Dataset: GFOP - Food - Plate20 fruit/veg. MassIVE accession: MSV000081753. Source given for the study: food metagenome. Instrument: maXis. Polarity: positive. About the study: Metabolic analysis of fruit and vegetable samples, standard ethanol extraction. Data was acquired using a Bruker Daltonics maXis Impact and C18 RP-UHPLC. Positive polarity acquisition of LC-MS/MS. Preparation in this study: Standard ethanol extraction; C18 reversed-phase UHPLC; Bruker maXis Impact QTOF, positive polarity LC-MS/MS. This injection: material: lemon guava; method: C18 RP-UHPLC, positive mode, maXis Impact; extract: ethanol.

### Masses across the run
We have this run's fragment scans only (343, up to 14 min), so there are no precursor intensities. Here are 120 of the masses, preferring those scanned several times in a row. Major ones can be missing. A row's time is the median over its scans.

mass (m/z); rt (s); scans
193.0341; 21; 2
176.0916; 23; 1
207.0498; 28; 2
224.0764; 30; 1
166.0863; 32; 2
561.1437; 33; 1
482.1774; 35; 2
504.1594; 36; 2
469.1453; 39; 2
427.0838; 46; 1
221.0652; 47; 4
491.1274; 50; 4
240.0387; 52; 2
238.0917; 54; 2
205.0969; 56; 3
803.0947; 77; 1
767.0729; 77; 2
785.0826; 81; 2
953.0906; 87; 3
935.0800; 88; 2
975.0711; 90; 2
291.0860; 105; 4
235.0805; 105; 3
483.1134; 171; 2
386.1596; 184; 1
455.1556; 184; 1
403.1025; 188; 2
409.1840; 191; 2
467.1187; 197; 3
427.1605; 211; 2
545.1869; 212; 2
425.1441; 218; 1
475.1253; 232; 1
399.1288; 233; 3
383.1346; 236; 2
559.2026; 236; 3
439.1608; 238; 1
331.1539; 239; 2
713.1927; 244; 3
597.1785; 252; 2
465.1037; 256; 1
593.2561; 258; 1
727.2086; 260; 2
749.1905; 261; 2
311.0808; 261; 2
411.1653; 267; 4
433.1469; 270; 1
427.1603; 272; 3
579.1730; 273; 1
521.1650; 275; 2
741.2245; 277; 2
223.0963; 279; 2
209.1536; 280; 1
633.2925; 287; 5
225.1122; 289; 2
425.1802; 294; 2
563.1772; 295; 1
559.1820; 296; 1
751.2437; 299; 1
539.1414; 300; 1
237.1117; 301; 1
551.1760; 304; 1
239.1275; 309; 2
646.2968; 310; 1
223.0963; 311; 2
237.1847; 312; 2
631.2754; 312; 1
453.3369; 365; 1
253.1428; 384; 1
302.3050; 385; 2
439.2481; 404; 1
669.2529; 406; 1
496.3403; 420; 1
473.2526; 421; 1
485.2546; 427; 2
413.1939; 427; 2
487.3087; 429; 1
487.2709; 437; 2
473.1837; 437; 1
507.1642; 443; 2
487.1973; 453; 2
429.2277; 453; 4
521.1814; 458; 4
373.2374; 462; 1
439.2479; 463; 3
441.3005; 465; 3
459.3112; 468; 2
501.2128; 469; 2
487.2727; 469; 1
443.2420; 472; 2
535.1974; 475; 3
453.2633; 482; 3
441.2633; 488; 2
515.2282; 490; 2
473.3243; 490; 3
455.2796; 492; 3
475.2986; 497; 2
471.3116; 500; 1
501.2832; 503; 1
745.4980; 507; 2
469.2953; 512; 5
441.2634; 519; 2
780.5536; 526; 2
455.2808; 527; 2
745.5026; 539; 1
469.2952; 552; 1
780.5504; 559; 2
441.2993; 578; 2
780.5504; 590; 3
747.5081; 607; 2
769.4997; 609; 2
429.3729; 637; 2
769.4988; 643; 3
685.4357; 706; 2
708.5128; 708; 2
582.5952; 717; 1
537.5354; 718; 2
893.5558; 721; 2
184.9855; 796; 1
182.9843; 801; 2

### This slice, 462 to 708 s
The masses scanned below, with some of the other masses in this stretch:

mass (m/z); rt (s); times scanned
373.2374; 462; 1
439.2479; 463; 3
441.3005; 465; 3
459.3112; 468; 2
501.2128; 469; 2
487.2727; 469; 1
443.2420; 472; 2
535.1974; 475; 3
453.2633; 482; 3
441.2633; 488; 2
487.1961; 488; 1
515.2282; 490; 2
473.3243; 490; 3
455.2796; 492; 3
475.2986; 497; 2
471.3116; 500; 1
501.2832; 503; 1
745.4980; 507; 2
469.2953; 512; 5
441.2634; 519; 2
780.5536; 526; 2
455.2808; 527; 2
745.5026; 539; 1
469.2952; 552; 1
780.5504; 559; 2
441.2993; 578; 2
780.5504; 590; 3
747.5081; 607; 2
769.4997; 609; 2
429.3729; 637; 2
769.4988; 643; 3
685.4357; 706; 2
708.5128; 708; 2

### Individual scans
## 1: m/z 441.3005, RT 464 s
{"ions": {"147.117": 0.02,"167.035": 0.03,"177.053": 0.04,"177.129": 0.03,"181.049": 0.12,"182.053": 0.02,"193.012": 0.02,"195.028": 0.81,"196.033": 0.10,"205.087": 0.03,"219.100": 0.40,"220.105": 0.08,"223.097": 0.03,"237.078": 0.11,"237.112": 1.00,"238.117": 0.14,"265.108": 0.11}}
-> Best ion formula, uncertain: C28H41O4+. This ion alone may not settle the call. Estimated probability 0.80.
Annotated peaks:
- 181.049 C9H9O4+
- 219.100 C13H15O3+
- 237.112 C13H17O4+

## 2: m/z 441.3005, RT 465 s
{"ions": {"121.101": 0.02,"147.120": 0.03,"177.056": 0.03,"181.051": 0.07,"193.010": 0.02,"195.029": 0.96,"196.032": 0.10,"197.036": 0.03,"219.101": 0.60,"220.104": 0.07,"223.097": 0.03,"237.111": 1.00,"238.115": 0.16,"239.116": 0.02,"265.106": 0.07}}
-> Best ion formula, uncertain: C28H41O4+. This ion alone may not settle the call. Estimated probability 0.81.
Annotated peaks:
- 219.101 C13H15O3+
- 237.111 C13H17O4+

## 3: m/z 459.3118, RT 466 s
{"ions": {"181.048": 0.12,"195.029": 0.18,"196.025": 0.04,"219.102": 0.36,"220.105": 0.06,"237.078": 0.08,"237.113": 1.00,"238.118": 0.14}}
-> Best ion formula, uncertain: C28H43O5+. Estimated probability 0.82.
Annotated peaks:
- 181.048 C9H9O4+
- 195.029 C9H7O5+
- 219.102 C13H15O3+
- 237.113 C13H17O4+

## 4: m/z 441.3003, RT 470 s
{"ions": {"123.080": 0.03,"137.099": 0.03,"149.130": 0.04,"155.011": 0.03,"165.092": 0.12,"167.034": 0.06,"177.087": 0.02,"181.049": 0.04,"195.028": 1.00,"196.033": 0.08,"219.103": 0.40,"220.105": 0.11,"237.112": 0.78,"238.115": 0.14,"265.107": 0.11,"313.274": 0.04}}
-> Best ion formula, uncertain: C28H41O4+. This ion alone may not settle the call. Much of the strong signal is not assigned to this ion.

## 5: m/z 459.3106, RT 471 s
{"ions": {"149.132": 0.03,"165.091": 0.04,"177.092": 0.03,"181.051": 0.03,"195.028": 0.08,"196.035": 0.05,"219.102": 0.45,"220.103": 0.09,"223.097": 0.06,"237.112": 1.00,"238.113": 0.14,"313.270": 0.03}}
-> Likely formula C28H42O5 ([M+H]+, ion C28H43O5+). Estimated probability 0.82.
Annotated peaks:
- 165.091 C10H13O2+
- 195.028 C9H7O5+
- 219.102 C13H15O3+
- 223.097 C12H15O4+
- 237.112 C13H17O4+

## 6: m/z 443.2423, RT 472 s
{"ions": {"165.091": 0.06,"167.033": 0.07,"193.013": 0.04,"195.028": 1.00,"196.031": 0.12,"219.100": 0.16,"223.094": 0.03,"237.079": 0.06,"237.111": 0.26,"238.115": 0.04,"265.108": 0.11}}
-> Likely formula C26H34O6 ([M+H]+, ion C26H35O6+). Estimated probability 0.76.
Annotated peaks:
- 165.091 C10H13O2+
- 167.033 C8H7O4+
- 195.028 C9H7O5+
- 219.100 C13H15O3+
- 237.111 C13H17O4+
- 265.108 C14H17O5+
Structure candidates for C26H34O6 [M+H]+, most likely first:
- CC(C)CC(c1c(O)c(C=O)c(O)c(C=O)c1O)C1(C)CC2C(=O)CC3C(C2C1)C3(C)C (in silico), p=0.17
- something else, p=0.83

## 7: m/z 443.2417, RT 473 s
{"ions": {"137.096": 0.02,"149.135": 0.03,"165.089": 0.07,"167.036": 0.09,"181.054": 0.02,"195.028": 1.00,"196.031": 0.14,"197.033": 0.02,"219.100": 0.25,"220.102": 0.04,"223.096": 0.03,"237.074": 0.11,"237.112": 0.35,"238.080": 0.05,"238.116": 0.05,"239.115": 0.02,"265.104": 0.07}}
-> Likely formula C26H34O6 ([M+H]+, ion C26H35O6+). Estimated probability 0.76.
Annotated peaks:
- 195.028 C9H7O5+
- 219.100 C13H15O3+
- 237.074 C12H13O5+
- 237.112 C13H17O4+
Structure candidates for C26H34O6 [M+H]+, most likely first:
- CC(C)CC(c1c(O)c(C=O)c(O)c(C=O)c1O)C1(C)CC2C(=O)CC3C(C2C1)C3(C)C (in silico), p=0.17
- something else, p=0.83

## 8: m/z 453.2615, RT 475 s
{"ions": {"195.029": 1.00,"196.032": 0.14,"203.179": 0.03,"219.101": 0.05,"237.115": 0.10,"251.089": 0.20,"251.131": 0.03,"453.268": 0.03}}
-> Composition C28H37O5+; not identified further. Estimated probability 0.98.
Annotated peaks:
- 195.029 C9H7O5+
- 219.101 C13H15O3+
- 251.089 C13H15O5+

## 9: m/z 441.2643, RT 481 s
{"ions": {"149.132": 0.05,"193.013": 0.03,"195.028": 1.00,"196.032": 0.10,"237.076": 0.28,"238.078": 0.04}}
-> Likely formula C27H36O5 ([M+H]+, ion C27H37O5+). Estimated probability 0.89.
Annotated peaks:
- 149.132 C11H17+
- 195.028 C9H7O5+
- 237.076 C12H13O5+
Structure candidates, most likely first:
- CC(C)CC1c2c(O)c(C=O)c(O)c(C=O)c2OC23CCC1(C)C2C1C(CC3C)C1(C)C as [M+H]+, p=0.17
- CCCC1c2c(O)c(C=O)c(O)c(C=O)c2OC2(C)CCC3C(C=C(C)CCC12)C3(C)C as [M+H]+, p=0.16
- CC(C)CC(c1c(O)c(C=O)c(O)c(C=O)c1O)C1CCC(C)(O)C2C1CCC1C2C1(C)C as [M+H-H2O]+, p=0.06
- C=C1CCC2C(C3C1CCC3(C)Cc1c(O)c(C=O)c(O)c(C(=O)CCC)c1O)C2(C)C as [M+H]+, p=0.03
- something else, p=0.58

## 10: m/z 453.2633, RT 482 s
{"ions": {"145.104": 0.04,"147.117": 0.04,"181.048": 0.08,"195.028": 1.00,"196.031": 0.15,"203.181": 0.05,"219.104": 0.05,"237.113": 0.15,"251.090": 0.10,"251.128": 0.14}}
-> Best ion formula, uncertain: C28H37O5+. Estimated probability 0.88.
Annotated peaks:
- 195.028 C9H7O5+
- 237.113 C13H17O4+
- 251.090 C13H15O5+
- 251.128 C14H19O4+

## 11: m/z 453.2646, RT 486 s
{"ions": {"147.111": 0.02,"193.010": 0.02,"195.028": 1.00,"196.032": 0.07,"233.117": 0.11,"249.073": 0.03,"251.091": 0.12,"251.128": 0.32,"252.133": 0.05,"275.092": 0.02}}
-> Composition C28H37O5+; not identified further. Estimated probability 0.98.
Annotated peaks:
- 195.028 C9H7O5+
- 233.117 C14H17O3+
- 251.091 C13H15O5+
- 251.128 C14H19O4+

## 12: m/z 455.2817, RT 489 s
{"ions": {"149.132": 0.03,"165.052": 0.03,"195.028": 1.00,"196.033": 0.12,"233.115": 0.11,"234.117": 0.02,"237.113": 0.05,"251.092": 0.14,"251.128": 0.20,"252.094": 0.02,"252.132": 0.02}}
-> Composition C28H39O5+; not identified further. Estimated probability 1.00. Class: Prenol lipids.
Annotated peaks:
- 195.028 C9H7O5+
- 233.115 C14H17O3+
- 237.113 C13H17O4+
- 251.092 C13H15O5+
- 251.128 C14H19O4+

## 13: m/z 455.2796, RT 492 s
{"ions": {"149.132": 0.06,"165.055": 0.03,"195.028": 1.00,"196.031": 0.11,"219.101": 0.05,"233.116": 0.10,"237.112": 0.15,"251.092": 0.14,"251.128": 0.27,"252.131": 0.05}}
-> Likely formula C28H38O5 ([M+H]+, ion C28H39O5+). Estimated probability 0.95. Class: Prenol lipids.
Annotated peaks:
- 149.132 C11H17+
- 195.028 C9H7O5+
- 219.101 C13H15O3+
- 233.116 C14H17O3+
- 237.112 C13H17O4+
- 251.092 C13H15O5+
- 251.128 C14H19O4+
Structure candidates, most likely first:
- Macrocarpal C, C=C1CCC2C(C3C1CCC3(C)C(CC(C)C)c1c(O)c(C=O)c(O)c(C=O)c1O)C2(C)C as [M+H]+, p=0.28
- Euglobal IVa, CC1=CCCC2(C)Oc3c(C=O)c(O)c(C=O)c(O)c3C(CC(C)C)C2C2C(CC1)C2(C)C as [M+H]+, p=0.07
- Macrocarpal B, CC(C)CC(c1c(O)c(C=O)c(O)c(C=O)c1O)C1(C)CCC2C1C1C(CCC2(C)O)C1(C)C as [M+H-H2O]+, p=0.05
- C=C1CCC2(C)CC2(C)C2C1CCC2(C)C(CC(C)C)c1c(O)c(C=O)c(O)c(C=O)c1O as [M+H]+, p=0.05
- something else, p=0.55

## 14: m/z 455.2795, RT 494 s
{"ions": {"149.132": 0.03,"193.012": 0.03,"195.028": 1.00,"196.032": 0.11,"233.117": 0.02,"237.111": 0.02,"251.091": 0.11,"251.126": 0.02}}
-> Composition C28H39O5+; not identified further. Estimated probability 1.00. Class: Prenol lipids.
Annotated peaks:
- 195.028 C9H7O5+
- 251.091 C13H15O5+

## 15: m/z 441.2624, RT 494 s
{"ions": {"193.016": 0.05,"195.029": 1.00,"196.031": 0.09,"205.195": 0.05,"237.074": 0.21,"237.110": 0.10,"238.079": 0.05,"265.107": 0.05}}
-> Likely formula C27H36O5 ([M+H]+, ion C27H37O5+). Estimated probability 0.89.
Annotated peaks:
- 195.029 C9H7O5+
- 205.195 C15H25+
- 237.074 C12H13O5+
- 265.107 C14H17O5+
Structure candidates, most likely first:
- CC(C)CC1c2c(O)c(C=O)c(O)c(C=O)c2OC23CCC1(C)C2C1C(CC3C)C1(C)C as [M+H]+, p=0.17
- CCCC1c2c(O)c(C=O)c(O)c(C=O)c2OC2(C)CCC3C(C=C(C)CCC12)C3(C)C as [M+H]+, p=0.16
- CC(C)CC(c1c(O)c(C=O)c(O)c(C=O)c1O)C1CCC(C)(O)C2C1CCC1C2C1(C)C as [M+H-H2O]+, p=0.06
- C=C1CCC2C(C3C1CCC3(C)Cc1c(O)c(C=O)c(O)c(C(=O)CCC)c1O)C2(C)C as [M+H]+, p=0.03
- something else, p=0.58

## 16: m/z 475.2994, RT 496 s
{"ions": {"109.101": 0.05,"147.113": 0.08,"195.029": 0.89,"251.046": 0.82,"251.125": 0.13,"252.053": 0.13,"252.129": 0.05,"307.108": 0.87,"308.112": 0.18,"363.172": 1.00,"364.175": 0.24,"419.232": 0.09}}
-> Likely formula C28H43O4P ([M+H]+, ion C28H44O4P+). Estimated probability 0.81. Class: Organic phosphoric acids and derivatives.
Annotated peaks:
- 109.101 C8H13+
- 251.046 C12H12O4P+
- 252.053 C12H13O4P+•
- 307.108 C16H20O4P+
- 363.172 C20H28O4P+
- 419.232 C24H36O4P+ (C4H8 lost)
Structure candidates for C28H43O4P [M+H]+, most likely first:
- bis(2,4-ditert-butylphenyl) hydrogen phosphate, CC(C)(C)c1ccc(OP(=O)(O)Oc2ccc(C(C)(C)C)cc2C(C)(C)C)c(C(C)(C)C)c1, p=0.44
- CC(C)(C)CC(C)(C)c1ccc(OP(=O)(O)Oc2ccc(C(C)(C)CC(C)(C)C)cc2)cc1, p=0.09
- bis(3,5-ditert-butylphenyl) hydrogen phosphate, CC(C)(C)c1cc(OP(=O)(O)Oc2cc(C(C)(C)C)cc(C(C)(C)C)c2)cc(C(C)(C)C)c1, p=0.05
- CC(C)(C)CC(C)(C)c1ccccc1OP(=O)(O)Oc1ccccc1C(C)(C)CC(C)(C)C, p=0.03
- something else, p=0.39

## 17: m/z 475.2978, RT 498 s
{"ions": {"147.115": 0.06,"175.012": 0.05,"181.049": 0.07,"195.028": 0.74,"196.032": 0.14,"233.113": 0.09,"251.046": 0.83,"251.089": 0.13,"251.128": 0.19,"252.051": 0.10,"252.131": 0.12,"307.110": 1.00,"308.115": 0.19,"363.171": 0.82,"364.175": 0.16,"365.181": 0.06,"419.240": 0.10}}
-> Tentatively bis(2,4-ditert-butylphenyl) hydrogen phosphate, CC(C)(C)c1ccc(OP(=O)(O)Oc2ccc(C(C)(C)C)cc2C(C)(C)C)c(C(C)(C)C)c1 (C28H43O4P, [M+H]+). Estimated probability 0.68. Class: Organic phosphoric acids and derivatives.
Annotated peaks:
- 147.115 C11H15+
- 251.046 C12H12O4P+
- 307.110 C16H20O4P+
- 363.171 C20H28O4P+
Structure candidates for C28H43O4P [M+H]+, most likely first:
- bis(2,4-ditert-butylphenyl) hydrogen phosphate, CC(C)(C)c1ccc(OP(=O)(O)Oc2ccc(C(C)(C)C)cc2C(C)(C)C)c(C(C)(C)C)c1, p=0.68
- something else, p=0.32

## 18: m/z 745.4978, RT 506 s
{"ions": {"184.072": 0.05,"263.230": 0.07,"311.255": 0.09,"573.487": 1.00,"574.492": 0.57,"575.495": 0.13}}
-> Likely formula C40H73O10P ([M+H]+, ion C40H74O10P+). Estimated probability 0.98. Class: Glycerophospholipids.
Annotated peaks:
- 311.255 C19H35O3+
- 573.487 C37H65O4+
- 574.492 C37H66O4+•

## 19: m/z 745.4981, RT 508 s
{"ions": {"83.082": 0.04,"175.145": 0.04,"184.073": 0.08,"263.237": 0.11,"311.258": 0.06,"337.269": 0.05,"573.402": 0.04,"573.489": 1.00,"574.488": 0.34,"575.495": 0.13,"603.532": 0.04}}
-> Likely formula C40H73O10P ([M+H]+, ion C40H74O10P+). Estimated probability 0.96. Class: Glycerophospholipids.
Annotated peaks:
- 263.237 C18H31O+
- 311.258 C19H35O3+
- 573.489 C37H65O4+

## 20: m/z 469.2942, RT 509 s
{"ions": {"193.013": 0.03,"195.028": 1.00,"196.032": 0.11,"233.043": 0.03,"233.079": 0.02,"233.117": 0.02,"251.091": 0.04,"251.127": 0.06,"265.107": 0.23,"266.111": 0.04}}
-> Composition C29H41O5+; not identified further. Estimated probability 0.98.
Annotated peaks:
- 195.028 C9H7O5+
- 251.127 C14H19O4+
- 265.107 C14H17O5+

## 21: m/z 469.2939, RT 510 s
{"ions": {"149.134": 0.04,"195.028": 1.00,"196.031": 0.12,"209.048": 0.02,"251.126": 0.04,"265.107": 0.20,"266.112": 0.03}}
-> Composition C29H41O5+; not identified further. Estimated probability 0.98.
Annotated peaks:
- 195.028 C9H7O5+
- 265.107 C14H17O5+

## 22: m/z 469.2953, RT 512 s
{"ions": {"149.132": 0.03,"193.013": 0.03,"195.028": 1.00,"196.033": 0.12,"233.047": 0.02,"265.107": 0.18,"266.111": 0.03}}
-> Composition C29H41O5+; not identified further. Estimated probability 0.98.
Annotated peaks:
- 195.028 C9H7O5+
- 265.107 C14H17O5+

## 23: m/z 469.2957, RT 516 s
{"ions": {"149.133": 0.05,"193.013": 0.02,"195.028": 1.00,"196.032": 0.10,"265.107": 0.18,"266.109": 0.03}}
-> Composition C29H41O5+; not identified further. Estimated probability 0.98.
Annotated peaks:
- 149.133 C11H17+
- 195.028 C9H7O5+
- 265.107 C14H17O5+

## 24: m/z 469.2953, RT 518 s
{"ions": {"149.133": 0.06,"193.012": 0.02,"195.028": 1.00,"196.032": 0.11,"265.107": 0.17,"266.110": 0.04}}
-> Composition C29H41O5+; not identified further. Estimated probability 0.98.
Annotated peaks:
- 149.133 C11H17+
- 195.028 C9H7O5+
- 265.107 C14H17O5+

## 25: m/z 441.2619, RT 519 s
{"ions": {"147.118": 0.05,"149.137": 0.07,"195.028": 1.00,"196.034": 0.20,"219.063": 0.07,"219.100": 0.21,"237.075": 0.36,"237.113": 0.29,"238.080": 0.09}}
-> Likely formula C27H36O5 ([M+H]+, ion C27H37O5+). Estimated probability 0.90.
Annotated peaks:
- 195.028 C9H7O5+
- 219.063 C12H11O4+
- 219.100 C13H15O3+
- 237.075 C12H13O5+
- 237.113 C13H17O4+
Structure candidates, most likely first:
- CC(C)CC1c2c(O)c(C=O)c(O)c(C=O)c2OC23CCC1(C)C2C1C(CC3C)C1(C)C as [M+H]+, p=0.17
- CCCC1c2c(O)c(C=O)c(O)c(C=O)c2OC2(C)CCC3C(C=C(C)CCC12)C3(C)C as [M+H]+, p=0.16
- CC(C)CC(c1c(O)c(C=O)c(O)c(C=O)c1O)C1CCC(C)(O)C2C1CCC1C2C1(C)C as [M+H-H2O]+, p=0.06
- C=C1CCC2C(C3C1CCC3(C)Cc1c(O)c(C=O)c(O)c(C(=O)CCC)c1O)C2(C)C as [M+H]+, p=0.03
- something else, p=0.58

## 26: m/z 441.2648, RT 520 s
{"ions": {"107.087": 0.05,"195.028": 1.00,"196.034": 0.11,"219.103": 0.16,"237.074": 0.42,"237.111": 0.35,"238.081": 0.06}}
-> Likely formula C27H36O5 ([M+H]+, ion C27H37O5+). Estimated probability 0.90.
Annotated peaks:
- 195.028 C9H7O5+
- 237.074 C12H13O5+
- 237.111 C13H17O4+
Structure candidates, most likely first:
- CC(C)CC1c2c(O)c(C=O)c(O)c(C=O)c2OC23CCC1(C)C2C1C(CC3C)C1(C)C as [M+H]+, p=0.17
- CCCC1c2c(O)c(C=O)c(O)c(C=O)c2OC2(C)CCC3C(C=C(C)CCC12)C3(C)C as [M+H]+, p=0.16
- CC(C)CC(c1c(O)c(C=O)c(O)c(C=O)c1O)C1CCC(C)(O)C2C1CCC1C2C1(C)C as [M+H-H2O]+, p=0.06
- C=C1CCC2C(C3C1CCC3(C)Cc1c(O)c(C=O)c(O)c(C(=O)CCC)c1O)C2(C)C as [M+H]+, p=0.03
- something else, p=0.58

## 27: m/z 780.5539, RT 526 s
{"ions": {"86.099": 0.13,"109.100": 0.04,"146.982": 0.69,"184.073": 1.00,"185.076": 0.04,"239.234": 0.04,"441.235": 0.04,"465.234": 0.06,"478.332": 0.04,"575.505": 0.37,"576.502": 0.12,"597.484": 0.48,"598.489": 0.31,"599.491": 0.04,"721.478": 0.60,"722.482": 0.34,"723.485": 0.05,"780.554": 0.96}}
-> Best ion formula, uncertain: C42H80NNaO8P+. Estimated probability 0.62. Class: Glycerophospholipids.
Annotated peaks:
- 146.982 C2H5NaO4P+
- 441.235 C21H39NaO6P+
- 465.234 C23H39NaO6P+
- 598.489 C33H70NNaO4P+
- 721.478 C39H71NaO8P+ (C3H9N lost)
- 722.482 C39H72NaO8P+•
- 780.554 precursor

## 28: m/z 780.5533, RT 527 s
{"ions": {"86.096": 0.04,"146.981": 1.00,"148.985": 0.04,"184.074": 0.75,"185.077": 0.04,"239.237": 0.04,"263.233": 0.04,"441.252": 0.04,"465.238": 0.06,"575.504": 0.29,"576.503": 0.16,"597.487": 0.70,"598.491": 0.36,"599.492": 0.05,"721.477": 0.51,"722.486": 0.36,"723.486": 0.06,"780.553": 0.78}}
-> Likely formula C42H80NO8P ([M+Na]+, ion C42H80NNaO8P+). Estimated probability 0.74. Class: Glycerophospholipids.
Annotated peaks:
- 146.981 C2H5NaO4P+
- 465.238 C23H39NaO6P+
- 575.504 C37H67O4+
- 721.477 C39H71NaO8P+ (C3H9N lost)
- 722.486 C39H72NaO8P+•
- 780.553 precursor

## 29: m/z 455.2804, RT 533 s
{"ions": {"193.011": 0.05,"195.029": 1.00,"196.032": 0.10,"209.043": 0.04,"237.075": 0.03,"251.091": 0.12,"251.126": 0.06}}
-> Composition C28H39O5+; not identified further. Estimated probability 0.99. Class: Prenol lipids.
Annotated peaks:
- 195.029 C9H7O5+
- 251.091 C13H15O5+
- 251.126 C14H19O4+

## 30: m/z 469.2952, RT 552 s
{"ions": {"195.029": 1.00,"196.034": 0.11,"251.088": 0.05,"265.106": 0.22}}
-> Composition C29H41O5+; not identified further. Estimated probability 0.98.
Annotated peaks:
- 195.029 C9H7O5+
- 265.106 C14H17O5+

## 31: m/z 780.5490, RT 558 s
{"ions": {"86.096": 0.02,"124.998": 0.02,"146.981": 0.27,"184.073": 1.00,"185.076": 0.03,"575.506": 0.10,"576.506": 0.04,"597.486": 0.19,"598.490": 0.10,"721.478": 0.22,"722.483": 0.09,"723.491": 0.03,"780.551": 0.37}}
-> Best ion formula, uncertain: C42H80NNaO8P+. Estimated probability 0.62. Class: Glycerophospholipids.
Annotated peaks:
- 146.981 C2H5NaO4P+
- 598.490 C33H70NNaO4P+
- 721.478 C39H71NaO8P+ (C3H9N lost)
- 780.551 precursor

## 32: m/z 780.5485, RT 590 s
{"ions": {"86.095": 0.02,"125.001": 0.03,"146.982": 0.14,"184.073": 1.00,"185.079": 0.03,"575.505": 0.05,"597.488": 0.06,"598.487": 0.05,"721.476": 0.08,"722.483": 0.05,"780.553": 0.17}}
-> Best ion formula, uncertain: C42H80NNaO8P+. Estimated probability 0.62. Class: Glycerophospholipids.
Annotated peaks:
- 146.982 C2H5NaO4P+
- 721.476 C39H71NaO8P+ (C3H9N lost)

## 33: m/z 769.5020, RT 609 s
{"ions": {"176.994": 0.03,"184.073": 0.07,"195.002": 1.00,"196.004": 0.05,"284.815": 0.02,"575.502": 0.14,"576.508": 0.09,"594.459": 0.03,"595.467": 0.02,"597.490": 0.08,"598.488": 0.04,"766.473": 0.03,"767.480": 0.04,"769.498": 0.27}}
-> Best ion formula, uncertain: C40H75NaO10P+.
Annotated peaks:
- 195.002 C3H9NaO6P+
- 597.490 C39H65O4+
- 769.498 precursor

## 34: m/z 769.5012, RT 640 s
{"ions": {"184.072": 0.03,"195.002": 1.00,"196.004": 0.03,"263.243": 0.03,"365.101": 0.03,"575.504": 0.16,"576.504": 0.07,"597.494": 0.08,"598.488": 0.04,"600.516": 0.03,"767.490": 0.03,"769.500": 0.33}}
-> Likely formula C40H75O10P ([M+Na]+, ion C40H75NaO10P+). Estimated probability 0.85. Class: Glycerophospholipids.
Annotated peaks:
- 195.002 C3H9NaO6P+
- 597.494 C34H71NaO4P+
- 769.500 precursor

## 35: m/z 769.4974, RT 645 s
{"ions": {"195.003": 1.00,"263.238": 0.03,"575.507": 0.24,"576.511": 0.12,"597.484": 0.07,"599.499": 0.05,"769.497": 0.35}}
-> Best ion formula, uncertain: C40H75NaO10P+.
Annotated peaks:
- 195.003 C3H9NaO6P+
- 769.497 precursor

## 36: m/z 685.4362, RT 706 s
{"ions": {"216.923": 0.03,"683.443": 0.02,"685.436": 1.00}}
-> Best ion formula, uncertain: C42H63NaO4P+. This ion alone may not settle the call.

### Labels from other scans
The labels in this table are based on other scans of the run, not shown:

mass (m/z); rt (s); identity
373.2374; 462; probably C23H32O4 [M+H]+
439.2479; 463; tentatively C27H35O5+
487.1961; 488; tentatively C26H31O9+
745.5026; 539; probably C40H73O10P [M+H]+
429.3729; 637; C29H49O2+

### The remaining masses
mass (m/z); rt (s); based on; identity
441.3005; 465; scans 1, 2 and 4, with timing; probably [M+H-H2O]+ of the molecule that gives 459.3112 (C28H42O5)
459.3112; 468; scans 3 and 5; probably C28H42O5 [M+H]+
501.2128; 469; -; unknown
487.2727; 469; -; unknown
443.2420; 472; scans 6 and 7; probably C26H34O6 [M+H]+
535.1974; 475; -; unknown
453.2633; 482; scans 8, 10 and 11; C28H37O5+
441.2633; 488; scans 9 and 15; probably C27H36O5 [M+H]+
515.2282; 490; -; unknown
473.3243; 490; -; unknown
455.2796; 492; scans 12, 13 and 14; probably C28H38O5 [M+H]+
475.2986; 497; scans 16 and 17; tentatively bis(2,4-ditert-butylphenyl) hydrogen phosphate, C28H43O4P [M+H]+, usually a lab contaminant
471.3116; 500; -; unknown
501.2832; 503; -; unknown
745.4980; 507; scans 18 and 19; probably C40H73O10P [M+H]+
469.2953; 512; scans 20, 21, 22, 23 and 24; C29H41O5+
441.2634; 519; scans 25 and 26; probably C27H36O5 [M+H]+
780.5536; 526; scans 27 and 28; probably C42H80NO8P [M+Na]+
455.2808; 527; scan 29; C28H39O5+
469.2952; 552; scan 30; C29H41O5+
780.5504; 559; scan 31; tentatively C42H80NNaO8P+
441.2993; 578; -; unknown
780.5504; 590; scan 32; tentatively C42H80NNaO8P+
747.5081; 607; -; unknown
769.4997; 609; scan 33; tentatively C40H75NaO10P+
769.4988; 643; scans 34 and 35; probably C40H75O10P [M+Na]+
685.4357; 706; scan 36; tentatively C42H63NaO4P+
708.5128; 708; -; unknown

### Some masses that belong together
- At 468 s, 2 masses probably come from one molecule, C28H42O5: 459.3112 [M+H]+ and 441.3005 [M+H-H2O]+.